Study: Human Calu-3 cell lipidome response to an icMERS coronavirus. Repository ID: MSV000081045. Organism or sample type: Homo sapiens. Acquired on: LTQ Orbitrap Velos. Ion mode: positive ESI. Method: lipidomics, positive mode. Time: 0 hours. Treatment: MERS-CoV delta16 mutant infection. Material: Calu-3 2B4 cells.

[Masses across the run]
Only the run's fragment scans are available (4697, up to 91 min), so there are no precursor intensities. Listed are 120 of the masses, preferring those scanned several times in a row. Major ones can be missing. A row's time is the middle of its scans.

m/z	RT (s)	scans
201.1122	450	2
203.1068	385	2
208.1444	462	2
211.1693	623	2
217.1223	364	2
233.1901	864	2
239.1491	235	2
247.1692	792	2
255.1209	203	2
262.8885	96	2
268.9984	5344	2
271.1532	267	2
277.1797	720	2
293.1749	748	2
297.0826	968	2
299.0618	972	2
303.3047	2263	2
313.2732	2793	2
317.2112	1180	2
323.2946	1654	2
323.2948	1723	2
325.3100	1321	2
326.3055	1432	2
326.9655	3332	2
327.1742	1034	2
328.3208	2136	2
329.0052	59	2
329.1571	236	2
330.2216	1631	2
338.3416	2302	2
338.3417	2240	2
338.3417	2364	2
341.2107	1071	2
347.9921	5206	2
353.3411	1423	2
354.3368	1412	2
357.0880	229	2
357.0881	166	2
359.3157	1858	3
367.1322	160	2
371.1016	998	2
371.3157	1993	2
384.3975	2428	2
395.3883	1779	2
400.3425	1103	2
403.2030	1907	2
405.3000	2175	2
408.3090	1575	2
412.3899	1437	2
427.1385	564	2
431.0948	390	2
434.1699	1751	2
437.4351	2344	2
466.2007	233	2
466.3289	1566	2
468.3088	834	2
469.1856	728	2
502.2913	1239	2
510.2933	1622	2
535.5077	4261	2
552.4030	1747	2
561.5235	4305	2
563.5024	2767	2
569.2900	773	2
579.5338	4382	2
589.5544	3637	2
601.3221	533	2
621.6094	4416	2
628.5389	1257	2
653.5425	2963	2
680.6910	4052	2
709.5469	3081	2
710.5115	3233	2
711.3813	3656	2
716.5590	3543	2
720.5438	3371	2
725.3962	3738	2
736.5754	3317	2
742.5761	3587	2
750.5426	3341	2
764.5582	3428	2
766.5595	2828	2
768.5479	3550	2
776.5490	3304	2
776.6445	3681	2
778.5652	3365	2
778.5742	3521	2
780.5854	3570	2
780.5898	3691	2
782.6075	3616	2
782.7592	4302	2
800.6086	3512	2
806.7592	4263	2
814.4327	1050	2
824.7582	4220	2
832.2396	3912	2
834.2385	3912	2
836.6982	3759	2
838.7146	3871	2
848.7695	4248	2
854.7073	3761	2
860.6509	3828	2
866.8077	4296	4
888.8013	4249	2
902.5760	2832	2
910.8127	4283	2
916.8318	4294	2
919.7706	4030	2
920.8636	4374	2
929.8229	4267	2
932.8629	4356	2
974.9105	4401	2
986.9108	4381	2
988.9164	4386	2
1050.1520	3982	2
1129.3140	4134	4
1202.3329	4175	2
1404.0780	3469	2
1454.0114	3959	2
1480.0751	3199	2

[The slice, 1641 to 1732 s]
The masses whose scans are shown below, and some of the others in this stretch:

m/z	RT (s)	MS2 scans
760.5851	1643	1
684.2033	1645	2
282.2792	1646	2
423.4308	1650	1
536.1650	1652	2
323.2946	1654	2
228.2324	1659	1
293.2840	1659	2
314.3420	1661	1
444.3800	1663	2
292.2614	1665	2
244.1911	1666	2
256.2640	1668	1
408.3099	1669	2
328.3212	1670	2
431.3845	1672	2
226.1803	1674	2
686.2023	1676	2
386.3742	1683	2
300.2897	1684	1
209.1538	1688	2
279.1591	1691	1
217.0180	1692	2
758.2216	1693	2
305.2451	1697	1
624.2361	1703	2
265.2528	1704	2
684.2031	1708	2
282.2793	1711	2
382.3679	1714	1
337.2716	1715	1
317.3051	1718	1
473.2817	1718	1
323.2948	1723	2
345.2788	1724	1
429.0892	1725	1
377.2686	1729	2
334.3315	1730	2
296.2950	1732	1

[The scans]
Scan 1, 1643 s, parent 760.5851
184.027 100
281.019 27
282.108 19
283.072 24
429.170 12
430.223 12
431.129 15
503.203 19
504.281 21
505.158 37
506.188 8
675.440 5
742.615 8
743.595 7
Ion formula probably C42H83NO8P+. A better scan would help confirm this.

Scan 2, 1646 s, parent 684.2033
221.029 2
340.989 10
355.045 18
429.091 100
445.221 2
Reads as siloxane background ion. A better scan would help confirm this.

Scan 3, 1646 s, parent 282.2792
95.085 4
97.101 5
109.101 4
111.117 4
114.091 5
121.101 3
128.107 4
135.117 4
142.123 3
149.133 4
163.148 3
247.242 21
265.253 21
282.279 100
Tentatively the lipid FA 18:1 amide (C18H35NO, [M+H]+).
Annotated peaks: 282.279: C18H36NO+ (precursor) | 265.253: C18H33O+ | 247.242: C18H31+ | 149.133: C11H17+ | 142.123: C8H16NO+ | 135.117: C10H15+ | 128.107: C7H14NO+ | 121.101: C9H13+ | 114.091: C6H12NO+ | 111.117: C8H15+ | 109.101: C8H13+ | 97.101: C7H13+ | 95.085: C7H11+

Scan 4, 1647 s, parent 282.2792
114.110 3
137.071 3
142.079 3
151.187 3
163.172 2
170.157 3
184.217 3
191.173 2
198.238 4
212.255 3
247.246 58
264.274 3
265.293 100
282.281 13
Ion formula probably C18H36NO+. Some main peaks are unassigned, so the spectrum may be mixed.

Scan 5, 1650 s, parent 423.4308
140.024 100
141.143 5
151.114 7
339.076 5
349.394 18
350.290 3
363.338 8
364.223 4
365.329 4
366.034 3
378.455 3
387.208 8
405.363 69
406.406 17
Ion formula probably C27H55N2O+. Some main peaks are unassigned, so the spectrum may be mixed.

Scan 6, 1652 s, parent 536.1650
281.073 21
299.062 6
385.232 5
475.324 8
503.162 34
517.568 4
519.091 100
Reads as siloxane background ion. A better scan would help confirm this.

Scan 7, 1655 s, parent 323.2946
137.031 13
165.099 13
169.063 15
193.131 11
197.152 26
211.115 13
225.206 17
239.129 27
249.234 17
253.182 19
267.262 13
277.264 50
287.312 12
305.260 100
The ion is C21H39O2+. A better scan would help confirm this. Some main peaks are unassigned, so the spectrum may be mixed.

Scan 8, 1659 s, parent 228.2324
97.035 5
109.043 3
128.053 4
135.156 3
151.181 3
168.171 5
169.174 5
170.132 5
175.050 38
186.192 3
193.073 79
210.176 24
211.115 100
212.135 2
Ion formula probably C14H30NO+. A better scan would help confirm this. Some main peaks are unassigned, so the spectrum may be mixed.

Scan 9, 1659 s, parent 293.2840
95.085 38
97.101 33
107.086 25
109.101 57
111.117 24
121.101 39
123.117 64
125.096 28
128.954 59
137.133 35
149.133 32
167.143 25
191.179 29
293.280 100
Low-mass fragments fit 167.143 C11H19O+, 149.133 C11H17+, 137.133 C10H17+, 125.096 C8H13O+, 123.117 C9H15+, 121.101 C9H13+, 111.117 C8H15+, 109.101 C8H13+, 107.086 C8H11+, 97.101 C7H13+, 95.085 C7H11+. Formula: undetermined. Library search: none.

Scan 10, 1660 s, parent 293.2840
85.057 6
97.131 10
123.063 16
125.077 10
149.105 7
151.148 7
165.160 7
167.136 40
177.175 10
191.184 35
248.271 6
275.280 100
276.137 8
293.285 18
The ion is C20H37O+. A better scan would help confirm this. Some main peaks are unassigned, so the spectrum may be mixed.

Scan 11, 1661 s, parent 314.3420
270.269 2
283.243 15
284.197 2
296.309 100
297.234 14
Ion formula probably C20H44NO+.

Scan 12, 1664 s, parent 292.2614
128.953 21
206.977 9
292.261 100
Ion formula probably C17H35NNaO+. Another ion of the same compound would help confirm this.

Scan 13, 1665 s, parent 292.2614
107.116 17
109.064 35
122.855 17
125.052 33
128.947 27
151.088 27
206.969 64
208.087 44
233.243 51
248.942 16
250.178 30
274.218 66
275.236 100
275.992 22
Losses from the precursor: NH3 to 275.236. Formula: undetermined. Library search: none.

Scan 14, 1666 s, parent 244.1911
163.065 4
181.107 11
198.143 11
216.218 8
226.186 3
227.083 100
The ion is C13H26NO3+. A better scan would help confirm this. Some main peaks are unassigned, so the spectrum may be mixed.

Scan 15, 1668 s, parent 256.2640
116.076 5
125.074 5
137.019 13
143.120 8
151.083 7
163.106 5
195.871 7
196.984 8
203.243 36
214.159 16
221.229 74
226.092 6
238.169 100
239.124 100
Ion formula probably C16H34NO+. A better scan would help confirm this.

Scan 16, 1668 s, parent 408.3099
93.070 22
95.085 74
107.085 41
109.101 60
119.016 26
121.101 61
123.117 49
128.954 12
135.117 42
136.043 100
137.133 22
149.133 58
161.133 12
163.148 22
Ion formula probably C24H42NO4+. A better scan would help confirm this.
Annotated peaks: 163.148: C12H19+ | 161.133: C12H17+ | 149.133: C11H17+ | 137.133: C10H17+ | 135.117: C10H15+ | 123.117: C9H15+ | 121.101: C9H13+ | 109.101: C8H13+ | 107.085: C8H11+ | 95.085: C7H11+ | 93.070: C7H9+

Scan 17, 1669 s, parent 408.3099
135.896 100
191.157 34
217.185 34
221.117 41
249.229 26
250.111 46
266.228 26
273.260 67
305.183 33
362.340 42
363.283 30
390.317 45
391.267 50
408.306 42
Ion formula probably C24H42NO4+. A better scan would help confirm this. Some main peaks are unassigned, so the spectrum may be mixed.

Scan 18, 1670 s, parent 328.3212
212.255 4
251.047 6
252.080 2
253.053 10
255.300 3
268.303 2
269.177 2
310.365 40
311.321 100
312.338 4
Ion formula probably C20H42NO2+.

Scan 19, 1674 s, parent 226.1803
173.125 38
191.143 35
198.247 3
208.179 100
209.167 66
The ion is C13H24NO2+. A better scan would help confirm this. Some main peaks are unassigned, so the spectrum may be mixed.

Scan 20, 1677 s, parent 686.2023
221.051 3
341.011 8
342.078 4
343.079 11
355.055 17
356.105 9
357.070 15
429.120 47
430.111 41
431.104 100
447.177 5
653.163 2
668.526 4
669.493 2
Reads as siloxane background ion. A better scan would help confirm this.

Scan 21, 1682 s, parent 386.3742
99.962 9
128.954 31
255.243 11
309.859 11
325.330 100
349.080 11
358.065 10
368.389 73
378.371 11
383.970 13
Ion formula probably C22H48N3O2+. A better scan would help confirm this.

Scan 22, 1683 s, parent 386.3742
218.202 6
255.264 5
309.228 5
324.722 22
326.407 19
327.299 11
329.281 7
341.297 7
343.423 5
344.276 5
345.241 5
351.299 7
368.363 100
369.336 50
Ion formula probably C22H48N3O2+.

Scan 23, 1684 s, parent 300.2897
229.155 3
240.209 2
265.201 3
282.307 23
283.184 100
The ion is C18H38NO2+. Some main peaks are unassigned, so the spectrum may be mixed.

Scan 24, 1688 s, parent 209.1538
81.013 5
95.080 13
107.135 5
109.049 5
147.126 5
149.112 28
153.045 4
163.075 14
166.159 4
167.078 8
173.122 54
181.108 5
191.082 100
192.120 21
The ion is C13H21O2+. A better scan would help confirm this. Some main peaks are unassigned, so the spectrum may be mixed.

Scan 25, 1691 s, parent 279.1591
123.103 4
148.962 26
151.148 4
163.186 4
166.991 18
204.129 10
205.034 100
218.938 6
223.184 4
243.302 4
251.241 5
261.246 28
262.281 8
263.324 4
The ion is C16H23O4+. A better scan would help confirm this. Some main peaks are unassigned, so the spectrum may be mixed.

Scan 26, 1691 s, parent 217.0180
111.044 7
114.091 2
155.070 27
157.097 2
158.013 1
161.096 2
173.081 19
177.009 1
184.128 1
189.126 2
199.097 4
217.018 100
Low-mass fragments fit 111.044 C6H7O2+. Formula: undetermined. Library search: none.

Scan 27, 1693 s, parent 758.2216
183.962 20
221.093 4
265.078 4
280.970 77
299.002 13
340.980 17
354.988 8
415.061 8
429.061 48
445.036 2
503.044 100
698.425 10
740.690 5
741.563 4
Reads as siloxane background ion. A better scan would help confirm this.

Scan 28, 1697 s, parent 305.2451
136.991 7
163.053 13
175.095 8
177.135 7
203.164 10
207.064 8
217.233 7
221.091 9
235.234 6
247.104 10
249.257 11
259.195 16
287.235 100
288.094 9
Ion formula probably C18H34NaO2+.
Annotated peaks: 287.235: C18H32NaO+

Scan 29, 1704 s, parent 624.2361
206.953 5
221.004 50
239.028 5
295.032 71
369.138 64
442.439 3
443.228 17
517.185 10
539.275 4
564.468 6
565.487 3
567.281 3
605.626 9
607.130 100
Reads as siloxane background ion. A better scan would help confirm this.

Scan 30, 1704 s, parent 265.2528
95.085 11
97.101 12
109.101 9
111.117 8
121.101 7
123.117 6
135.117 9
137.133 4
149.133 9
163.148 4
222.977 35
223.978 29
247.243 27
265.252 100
The ion is C18H33O+.
Annotated peaks: 265.252: C18H33O+ (precursor) | 247.243: C18H31+ | 163.148: C12H19+ | 149.133: C11H17+ | 137.133: C10H17+ | 135.117: C10H15+ | 123.117: C9H15+ | 121.101: C9H13+ | 111.117: C8H15+ | 109.101: C8H13+ | 97.101: C7H13+ | 95.085: C7H11+

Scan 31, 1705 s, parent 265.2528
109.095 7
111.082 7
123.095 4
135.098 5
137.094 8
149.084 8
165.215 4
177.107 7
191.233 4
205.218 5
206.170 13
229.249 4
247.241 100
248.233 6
Ion formula probably C18H33O+.
Annotated peaks: 247.241: C18H31+

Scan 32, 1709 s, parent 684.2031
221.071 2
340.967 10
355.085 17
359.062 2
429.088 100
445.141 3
Reads as siloxane background ion. A better scan would help confirm this.

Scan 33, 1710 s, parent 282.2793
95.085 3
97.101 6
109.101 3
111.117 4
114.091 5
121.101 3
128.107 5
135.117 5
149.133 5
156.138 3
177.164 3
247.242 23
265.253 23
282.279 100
Tentatively the lipid FA 18:1 amide (C18H35NO, [M+H]+).
Annotated peaks: 282.279: C18H36NO+ (precursor) | 265.253: C18H33O+ | 247.242: C18H31+ | 156.138: C9H18NO+ | 149.133: C11H17+ | 135.117: C10H15+ | 128.107: C7H14NO+ | 121.101: C9H13+ | 114.091: C6H12NO+ | 111.117: C8H15+ | 109.101: C8H13+ | 97.101: C7H13+ | 95.085: C7H11+

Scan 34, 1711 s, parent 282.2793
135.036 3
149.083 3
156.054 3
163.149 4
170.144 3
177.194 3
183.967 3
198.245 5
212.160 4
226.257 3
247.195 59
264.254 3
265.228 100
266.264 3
Ion formula probably C18H36NO+. Some main peaks are unassigned, so the spectrum may be mixed.

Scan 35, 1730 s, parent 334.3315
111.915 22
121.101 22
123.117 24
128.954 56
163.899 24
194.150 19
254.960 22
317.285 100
Low-mass fragments fit 123.117 C9H15+, 121.101 C9H13+. Formula: undetermined. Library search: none.

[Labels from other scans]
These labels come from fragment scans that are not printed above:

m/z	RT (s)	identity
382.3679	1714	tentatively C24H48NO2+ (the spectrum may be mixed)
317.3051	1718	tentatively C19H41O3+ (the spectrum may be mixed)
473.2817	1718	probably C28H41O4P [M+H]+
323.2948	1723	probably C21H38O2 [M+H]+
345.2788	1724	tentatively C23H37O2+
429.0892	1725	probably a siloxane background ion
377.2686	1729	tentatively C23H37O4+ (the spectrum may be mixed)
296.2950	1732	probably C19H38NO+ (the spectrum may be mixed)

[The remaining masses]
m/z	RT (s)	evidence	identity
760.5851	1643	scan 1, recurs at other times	tentatively C42H83NO8P+ (perhaps background, or a peak's tail)
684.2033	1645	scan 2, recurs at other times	probably a siloxane background ion (perhaps background, or a peak's tail)
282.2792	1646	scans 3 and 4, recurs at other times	tentatively FA 18:1 amide, C18H35NO [M+H]+, usually a lab contaminant (perhaps background, or a peak's tail)
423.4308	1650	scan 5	tentatively C27H55N2O+ (the spectrum may be mixed)
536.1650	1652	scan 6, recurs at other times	probably a siloxane background ion (perhaps background, or a peak's tail)
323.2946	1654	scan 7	probably C21H39O2+ (the spectrum may be mixed)
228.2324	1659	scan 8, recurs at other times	tentatively C14H30NO+ (the spectrum may be mixed) (perhaps background, or a peak's tail)
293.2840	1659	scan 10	probably C20H37O+ (the spectrum may be mixed)
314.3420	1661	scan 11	tentatively C20H44NO+
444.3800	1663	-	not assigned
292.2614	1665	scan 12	tentatively C17H35NNaO+
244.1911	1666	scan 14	probably C13H26NO3+ (the spectrum may be mixed)
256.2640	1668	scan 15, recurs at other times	tentatively C16H34NO+ (perhaps background, or a peak's tail)
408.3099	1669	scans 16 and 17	tentatively C24H42NO4+
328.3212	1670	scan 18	tentatively C20H42NO2+
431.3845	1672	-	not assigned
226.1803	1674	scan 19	probably C13H24NO2+ (the spectrum may be mixed)
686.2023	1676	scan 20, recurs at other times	probably a siloxane background ion (perhaps background, or a peak's tail)
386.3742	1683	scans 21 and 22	tentatively C22H48N3O2+
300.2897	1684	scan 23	probably C18H38NO2+ (the spectrum may be mixed)
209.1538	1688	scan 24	probably C13H21O2+ (the spectrum may be mixed)
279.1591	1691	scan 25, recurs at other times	probably C16H23O4+ (the spectrum may be mixed) (perhaps background, or a peak's tail)
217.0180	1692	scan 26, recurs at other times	not assigned (perhaps background, or a peak's tail)
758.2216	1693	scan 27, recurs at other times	probably a siloxane background ion (perhaps background, or a peak's tail)
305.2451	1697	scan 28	tentatively C18H34NaO2+
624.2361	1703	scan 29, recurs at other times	probably a siloxane background ion (perhaps background, or a peak's tail)
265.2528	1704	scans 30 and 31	C18H33O+
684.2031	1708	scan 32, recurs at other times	probably a siloxane background ion (perhaps background, or a peak's tail)
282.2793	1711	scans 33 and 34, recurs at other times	tentatively FA 18:1 amide, C18H35NO [M+H]+, usually a lab contaminant (perhaps background, or a peak's tail)
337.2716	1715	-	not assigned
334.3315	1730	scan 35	not assigned